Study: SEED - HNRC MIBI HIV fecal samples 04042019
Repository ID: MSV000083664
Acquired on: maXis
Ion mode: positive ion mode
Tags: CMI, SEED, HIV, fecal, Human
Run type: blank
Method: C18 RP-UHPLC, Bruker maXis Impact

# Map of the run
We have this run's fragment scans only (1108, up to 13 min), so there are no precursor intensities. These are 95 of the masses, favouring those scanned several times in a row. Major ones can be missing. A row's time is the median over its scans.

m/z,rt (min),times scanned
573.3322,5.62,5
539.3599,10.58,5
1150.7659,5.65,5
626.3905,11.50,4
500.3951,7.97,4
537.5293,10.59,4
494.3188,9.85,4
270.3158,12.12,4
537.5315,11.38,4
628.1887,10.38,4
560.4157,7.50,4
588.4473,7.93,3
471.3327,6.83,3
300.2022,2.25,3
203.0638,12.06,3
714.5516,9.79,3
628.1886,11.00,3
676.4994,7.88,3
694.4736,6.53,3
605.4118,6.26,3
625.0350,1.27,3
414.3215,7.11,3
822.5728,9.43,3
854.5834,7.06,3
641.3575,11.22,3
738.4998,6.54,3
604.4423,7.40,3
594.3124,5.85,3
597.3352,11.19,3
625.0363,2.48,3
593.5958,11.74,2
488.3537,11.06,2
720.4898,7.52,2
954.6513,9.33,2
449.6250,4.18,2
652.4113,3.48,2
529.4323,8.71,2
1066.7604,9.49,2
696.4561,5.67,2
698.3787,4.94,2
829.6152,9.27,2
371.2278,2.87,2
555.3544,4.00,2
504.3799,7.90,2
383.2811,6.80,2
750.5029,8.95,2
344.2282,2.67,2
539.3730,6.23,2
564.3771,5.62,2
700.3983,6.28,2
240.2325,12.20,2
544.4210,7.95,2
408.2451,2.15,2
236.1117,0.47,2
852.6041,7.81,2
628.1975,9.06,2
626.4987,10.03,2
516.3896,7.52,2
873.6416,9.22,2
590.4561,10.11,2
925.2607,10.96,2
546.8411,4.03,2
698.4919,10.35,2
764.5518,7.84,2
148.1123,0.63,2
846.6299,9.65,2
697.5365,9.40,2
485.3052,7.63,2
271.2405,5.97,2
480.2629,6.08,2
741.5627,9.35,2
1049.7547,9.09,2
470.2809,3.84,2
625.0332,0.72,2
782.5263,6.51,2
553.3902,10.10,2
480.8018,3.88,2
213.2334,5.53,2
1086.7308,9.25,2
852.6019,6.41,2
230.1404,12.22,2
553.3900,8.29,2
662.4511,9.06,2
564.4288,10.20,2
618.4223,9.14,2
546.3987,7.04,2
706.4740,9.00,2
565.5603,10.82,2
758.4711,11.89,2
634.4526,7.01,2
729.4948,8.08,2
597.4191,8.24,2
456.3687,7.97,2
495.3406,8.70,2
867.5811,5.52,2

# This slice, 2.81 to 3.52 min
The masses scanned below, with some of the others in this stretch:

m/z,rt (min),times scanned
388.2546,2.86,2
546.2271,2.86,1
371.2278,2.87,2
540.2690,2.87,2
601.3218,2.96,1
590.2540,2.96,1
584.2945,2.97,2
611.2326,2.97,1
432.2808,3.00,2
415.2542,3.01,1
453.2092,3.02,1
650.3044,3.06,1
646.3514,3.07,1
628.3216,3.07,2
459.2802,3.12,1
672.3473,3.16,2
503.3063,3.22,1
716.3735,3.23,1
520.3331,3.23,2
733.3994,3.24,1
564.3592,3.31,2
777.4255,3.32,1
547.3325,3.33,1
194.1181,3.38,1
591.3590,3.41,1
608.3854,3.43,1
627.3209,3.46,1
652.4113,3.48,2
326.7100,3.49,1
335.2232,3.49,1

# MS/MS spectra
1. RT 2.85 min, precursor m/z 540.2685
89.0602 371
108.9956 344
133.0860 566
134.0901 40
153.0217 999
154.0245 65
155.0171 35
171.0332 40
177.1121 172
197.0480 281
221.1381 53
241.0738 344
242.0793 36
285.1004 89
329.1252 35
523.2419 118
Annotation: Losses from the precursor: NH3 to 523.2419. By mass alone: 89.0602 C4H9O2+.

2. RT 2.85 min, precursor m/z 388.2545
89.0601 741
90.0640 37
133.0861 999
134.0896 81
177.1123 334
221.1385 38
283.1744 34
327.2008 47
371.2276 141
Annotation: Peaks explained: 371.2276 C16H35O9+, 327.2008 C14H31O8+, 89.0601 C4H9O2+. [M+NH4]+ of C16H34O9, probably Octaethylene glycol, OCCOCCOCCOCCOCCOCCOCCOCCO. Confidence 0.89.
Ranked candidates for C16H34O9 [M+NH4]+:
- Octaethylene glycol, OCCOCCOCCOCCOCCOCCOCCOCCO, p=0.89
- none of these, p=0.11

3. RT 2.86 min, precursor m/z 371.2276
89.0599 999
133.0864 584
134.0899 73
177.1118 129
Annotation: Appears at about the same time as scan 2, and the two masses fit one molecule, C16H34O9, as [M+NH4]+ there and [M+H]+ here. Octaethylene glycol, OCCOCCOCCOCCOCCOCCOCCOCCO; C16H34O9, [M+H]+. No standard was run. Confidence 0.92.
Ranked candidates for C16H34O9 [M+H]+:
- Octaethylene glycol, OCCOCCOCCOCCOCCOCCOCCOCCO, p=0.92
- none of these, p=0.08

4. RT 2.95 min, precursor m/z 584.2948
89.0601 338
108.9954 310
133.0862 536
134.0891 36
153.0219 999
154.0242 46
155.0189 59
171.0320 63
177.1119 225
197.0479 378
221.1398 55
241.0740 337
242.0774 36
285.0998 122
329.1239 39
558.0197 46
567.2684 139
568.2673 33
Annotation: Losses from the precursor: NH3 to 567.2684. By mass alone: 89.0601 C4H9O2+.

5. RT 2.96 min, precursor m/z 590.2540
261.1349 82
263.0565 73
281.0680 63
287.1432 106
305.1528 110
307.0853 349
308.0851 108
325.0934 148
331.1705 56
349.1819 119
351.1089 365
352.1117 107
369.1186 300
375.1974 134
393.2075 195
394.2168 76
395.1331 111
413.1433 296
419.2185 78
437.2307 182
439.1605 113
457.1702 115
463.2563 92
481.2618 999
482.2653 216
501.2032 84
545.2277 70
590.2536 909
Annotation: Formula candidates: C37H36NO6+ 0.16.

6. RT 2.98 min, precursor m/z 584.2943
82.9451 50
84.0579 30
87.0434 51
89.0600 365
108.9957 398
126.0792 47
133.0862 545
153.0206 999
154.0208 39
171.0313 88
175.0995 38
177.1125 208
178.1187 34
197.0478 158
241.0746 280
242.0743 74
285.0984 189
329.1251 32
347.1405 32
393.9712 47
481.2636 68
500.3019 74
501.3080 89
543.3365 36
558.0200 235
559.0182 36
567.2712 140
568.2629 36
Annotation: Losses from the precursor: NH3 to 567.2712. By mass alone: 89.0600 C4H9O2+, 87.0434 C4H7O2+.

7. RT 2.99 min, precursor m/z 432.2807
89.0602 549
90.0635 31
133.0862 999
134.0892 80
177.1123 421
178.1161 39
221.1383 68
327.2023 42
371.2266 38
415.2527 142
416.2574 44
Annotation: Peaks explained: 415.2527 C18H39O10+, 89.0602 C4H9O2+. [M+NH4]+ of C18H38O10, probably Nonaethylene glycol, OCCOCCOCCOCCOCCOCCOCCOCCOCCO. Confidence 0.87. Class: Organooxygen compounds.
Ranked candidates for C18H38O10 [M+NH4]+:
- Nonaethylene glycol, OCCOCCOCCOCCOCCOCCOCCOCCOCCO, p=0.87
- none of these, p=0.13

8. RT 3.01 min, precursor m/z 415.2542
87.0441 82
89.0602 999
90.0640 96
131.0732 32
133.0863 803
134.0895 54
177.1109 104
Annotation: Comes out with scan 7, and together they fit one molecule, C18H38O10, as [M+NH4]+ there and [M+H]+ here. Peaks explained: 89.0602 C4H9O2+, 87.0441 C4H7O2+. [M+H]+ of C18H38O10. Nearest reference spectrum Nonaethylene glycol, OCCOCCOCCOCCOCCOCCOCCOCCOCCO; the fit is partial, so an isomer is as likely.

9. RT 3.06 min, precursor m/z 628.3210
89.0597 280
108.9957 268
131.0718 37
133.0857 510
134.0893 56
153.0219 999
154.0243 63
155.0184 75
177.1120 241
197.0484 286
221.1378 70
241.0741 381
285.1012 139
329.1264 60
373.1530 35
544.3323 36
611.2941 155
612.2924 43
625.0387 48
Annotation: Formula candidates: C30H50N3O9S+ 0.08. Losses from the precursor: NH3 to 611.2941. By mass alone: 89.0597 C4H9O2+.

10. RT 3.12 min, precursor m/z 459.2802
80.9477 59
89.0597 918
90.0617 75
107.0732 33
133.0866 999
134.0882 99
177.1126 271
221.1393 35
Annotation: Formula C20H42O11, ion [M+H]+. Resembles decaethylene glycol (OCCOCCOCCOCCOCCOCCOCCOCCOCCOCCO) but not peak for peak; possibly an isomer.

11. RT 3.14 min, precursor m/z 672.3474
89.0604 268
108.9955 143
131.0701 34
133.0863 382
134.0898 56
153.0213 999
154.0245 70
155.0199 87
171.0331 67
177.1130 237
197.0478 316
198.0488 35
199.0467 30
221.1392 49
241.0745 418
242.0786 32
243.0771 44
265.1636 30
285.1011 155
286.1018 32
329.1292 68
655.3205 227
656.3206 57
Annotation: Fragments: 241.0745 C8H17O6S+, 197.0478 C6H13O5S+, 153.0213 C4H9O4S+, 89.0604 C4H9O2+. Ion C26H58NO16S+, likely [M+NH4]+ of C26H54O16S; structure open. Confidence 0.87.
Ranked candidates for C26H54O16S [M+NH4]+:
- O=S(=O)(O)CCOCCOCCOCCOCCOCCOCCOCCOCCOCCOCCOCCOCCO (in silico), p=0.16
- none of these, p=0.84

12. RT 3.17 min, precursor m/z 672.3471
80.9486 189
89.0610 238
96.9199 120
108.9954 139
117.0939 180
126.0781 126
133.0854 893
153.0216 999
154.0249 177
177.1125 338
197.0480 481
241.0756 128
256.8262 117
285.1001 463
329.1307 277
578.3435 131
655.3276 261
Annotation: Fragments: 655.3276 C26H55O16S+, 578.3435 C24H52NO14+, 197.0480 C6H13O5S+, 153.0216 C4H9O4S+, 108.9954 C2H5O3S+, 89.0610 C4H9O2+. Ion formula probably C26H58NO16S+. Confidence 0.89.

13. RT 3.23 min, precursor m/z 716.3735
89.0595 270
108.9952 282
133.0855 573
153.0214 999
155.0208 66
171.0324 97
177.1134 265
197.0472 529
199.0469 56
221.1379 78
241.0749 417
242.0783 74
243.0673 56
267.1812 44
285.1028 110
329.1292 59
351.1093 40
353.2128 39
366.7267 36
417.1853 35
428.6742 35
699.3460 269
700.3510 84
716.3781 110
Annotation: Losses from the precursor: NH3 to 699.3460. By mass alone: 89.0595 C4H9O2+.

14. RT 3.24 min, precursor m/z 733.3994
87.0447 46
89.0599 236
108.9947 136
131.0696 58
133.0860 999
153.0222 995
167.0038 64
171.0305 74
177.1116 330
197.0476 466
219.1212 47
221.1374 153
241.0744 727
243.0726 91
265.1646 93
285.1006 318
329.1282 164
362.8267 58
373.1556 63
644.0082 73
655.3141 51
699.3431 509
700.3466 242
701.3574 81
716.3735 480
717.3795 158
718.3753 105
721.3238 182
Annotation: Losses from the precursor: NH3 to 716.3735. By mass alone: 89.0599 C4H9O2+.

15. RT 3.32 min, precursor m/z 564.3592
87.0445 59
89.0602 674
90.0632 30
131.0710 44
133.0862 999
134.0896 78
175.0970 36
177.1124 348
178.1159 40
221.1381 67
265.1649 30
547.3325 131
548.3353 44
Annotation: Neutral losses: H3N (ammonia) to 547.3325. Neutral formula C24H50O13 ([M+NH4]+); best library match dodecaethylene glycol, SMILES O(CCOCCOCCOCCO)CCOCCOCCOCCOCCOCCOCCOCCO.

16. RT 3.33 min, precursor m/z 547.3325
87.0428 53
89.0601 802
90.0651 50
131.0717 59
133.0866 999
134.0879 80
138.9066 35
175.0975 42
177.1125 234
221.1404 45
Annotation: Appears at about the same time as scan 15, and together they fit one molecule, C24H50O13, as [M+NH4]+ there and [M+H]+ here. So this ion is probably C24H51O13+.

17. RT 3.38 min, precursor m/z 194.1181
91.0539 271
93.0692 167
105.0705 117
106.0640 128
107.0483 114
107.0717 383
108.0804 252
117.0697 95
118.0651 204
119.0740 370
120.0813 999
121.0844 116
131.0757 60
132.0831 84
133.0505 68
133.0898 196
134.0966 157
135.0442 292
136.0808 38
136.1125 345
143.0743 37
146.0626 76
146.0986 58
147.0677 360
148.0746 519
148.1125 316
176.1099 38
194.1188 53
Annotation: Peaks explained: 148.1125 C10H14N+, 136.1125 C9H14N+, 120.0813 C8H10N+. Ion C11H16NO2+, likely [M+H]+ of C11H15NO2; structure open. Confidence 1.00. Class: Benzene and substituted derivatives.
Ranked candidates for C11H15NO2 [M+H]+:
- N-(2-ethyl-6-methylphenyl)-2-hydroxyacetamide, CCc1cccc(C)c1NC(=O)CO, p=0.07
- N-ethyl-2-hydroxy-N-(3-methylphenyl)acetamide, CCN(C(=O)CO)c1cccc(C)c1, p=0.05
- none of these, p=0.88

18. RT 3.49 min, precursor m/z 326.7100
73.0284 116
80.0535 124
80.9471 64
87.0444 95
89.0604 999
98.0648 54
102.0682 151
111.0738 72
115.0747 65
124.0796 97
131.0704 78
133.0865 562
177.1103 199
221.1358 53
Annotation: By mass alone: 89.0604 C4H9O2+, 87.0444 C4H7O2+, 73.0284 C3H5O2+.

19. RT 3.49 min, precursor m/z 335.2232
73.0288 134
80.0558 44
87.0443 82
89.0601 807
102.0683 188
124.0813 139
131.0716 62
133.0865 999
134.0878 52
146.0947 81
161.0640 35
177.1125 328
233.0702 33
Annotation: Peaks explained: 87.0443 C4H7O2+, 73.0288 C3H5O2+. Ion C20H31O4+, likely [M+H]+ of C20H30O4; structure open. Confidence 0.75.
Ranked candidates for C20H30O4 [M+H]+:
- Prostaglandin J2, CCCCCC(O)C=CC1C(=O)C=CC1CC=CCCCC(=O)O, p=0.27
- none of these, p=0.73

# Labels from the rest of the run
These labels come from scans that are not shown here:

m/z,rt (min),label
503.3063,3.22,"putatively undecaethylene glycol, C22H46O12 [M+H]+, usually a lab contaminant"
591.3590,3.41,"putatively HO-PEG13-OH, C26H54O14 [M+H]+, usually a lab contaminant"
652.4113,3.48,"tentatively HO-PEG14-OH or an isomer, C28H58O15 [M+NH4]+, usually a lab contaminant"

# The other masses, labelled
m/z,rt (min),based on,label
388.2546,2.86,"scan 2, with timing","probably [M+NH4]+ of the molecule that gives 371.2278 (Octaethylene glycol), usually a lab contaminant"
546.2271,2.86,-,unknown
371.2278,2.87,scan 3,"Octaethylene glycol, C16H34O9 [M+H]+, usually a lab contaminant"
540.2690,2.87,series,"likely a PEG-type polymer or detergent, in a series 44.026 Da apart in neutral mass"
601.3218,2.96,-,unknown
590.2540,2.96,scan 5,unknown
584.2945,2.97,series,"likely a PEG-type polymer or detergent, in a series 44.026 Da apart in neutral mass"
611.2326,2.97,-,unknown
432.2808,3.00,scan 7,"likely Nonaethylene glycol, C18H38O10 [M+NH4]+, usually a lab contaminant"
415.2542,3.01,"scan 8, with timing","probably [M+H]+ of the molecule that gives 432.2808 (likely Nonaethylene glycol), usually a lab contaminant"
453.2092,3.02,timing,"probably [M+K]+ of the molecule that gives 432.2808 (likely Nonaethylene glycol), usually a lab contaminant"
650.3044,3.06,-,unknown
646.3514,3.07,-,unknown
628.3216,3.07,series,"likely a PEG-type polymer or detergent, in a series 44.026 Da apart in neutral mass"
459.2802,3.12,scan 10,"tentatively decaethylene glycol or an isomer, C20H42O11 [M+H]+, usually a lab contaminant"
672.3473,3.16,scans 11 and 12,"probably C26H54O16S [M+NH4]+, in a PEG-type series, so probably a contaminant"
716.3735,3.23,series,"likely a PEG-type polymer or detergent, in a series 44.026 Da apart in neutral mass"
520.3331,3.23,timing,"probably [M+NH4]+ of the molecule that gives 503.3063 (putatively undecaethylene glycol), usually a lab contaminant"
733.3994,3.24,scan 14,unknown
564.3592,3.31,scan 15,"putatively dodecaethylene glycol, C24H50O13 [M+NH4]+, usually a lab contaminant"
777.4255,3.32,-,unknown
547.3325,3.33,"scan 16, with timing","probably [M+H]+ of the molecule that gives 564.3592 (putatively dodecaethylene glycol), usually a lab contaminant"
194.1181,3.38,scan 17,probably C11H15NO2 [M+H]+
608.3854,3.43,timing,"probably [M+NH4]+ of the molecule that gives 591.3590 (putatively HO-PEG13-OH), usually a lab contaminant"
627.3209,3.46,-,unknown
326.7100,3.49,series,"likely a PEG-type polymer or detergent, in a series 44.026 Da apart in neutral mass"
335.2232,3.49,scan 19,"probably C20H30O4 [M+H]+, in a PEG-type series, so probably a contaminant"

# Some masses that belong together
- At 2.87 min, 2 masses probably come from one molecule, Octaethylene glycol (C16H34O9), usually a lab contaminant: 371.2278 [M+H]+ and 388.2546 [M+NH4]+.
- At 3.00 min, 3 masses probably come from one molecule, likely Nonaethylene glycol (C18H38O10), usually a lab contaminant: 432.2808 [M+NH4]+, 415.2542 [M+H]+ and 453.2092 [M+K]+.
- At 3.22 min, 2 masses probably come from one molecule, putatively undecaethylene glycol (C22H46O12), usually a lab contaminant: 503.3063 [M+H]+ and 520.3331 [M+NH4]+.
- At 3.31 min, 2 masses probably come from one molecule, putatively dodecaethylene glycol (C24H50O13), usually a lab contaminant: 564.3592 [M+NH4]+ and 547.3325 [M+H]+.
- At 3.41 min, 2 masses probably come from one molecule, putatively HO-PEG13-OH (C26H54O14), usually a lab contaminant: 591.3590 [M+H]+ and 608.3854 [M+NH4]+.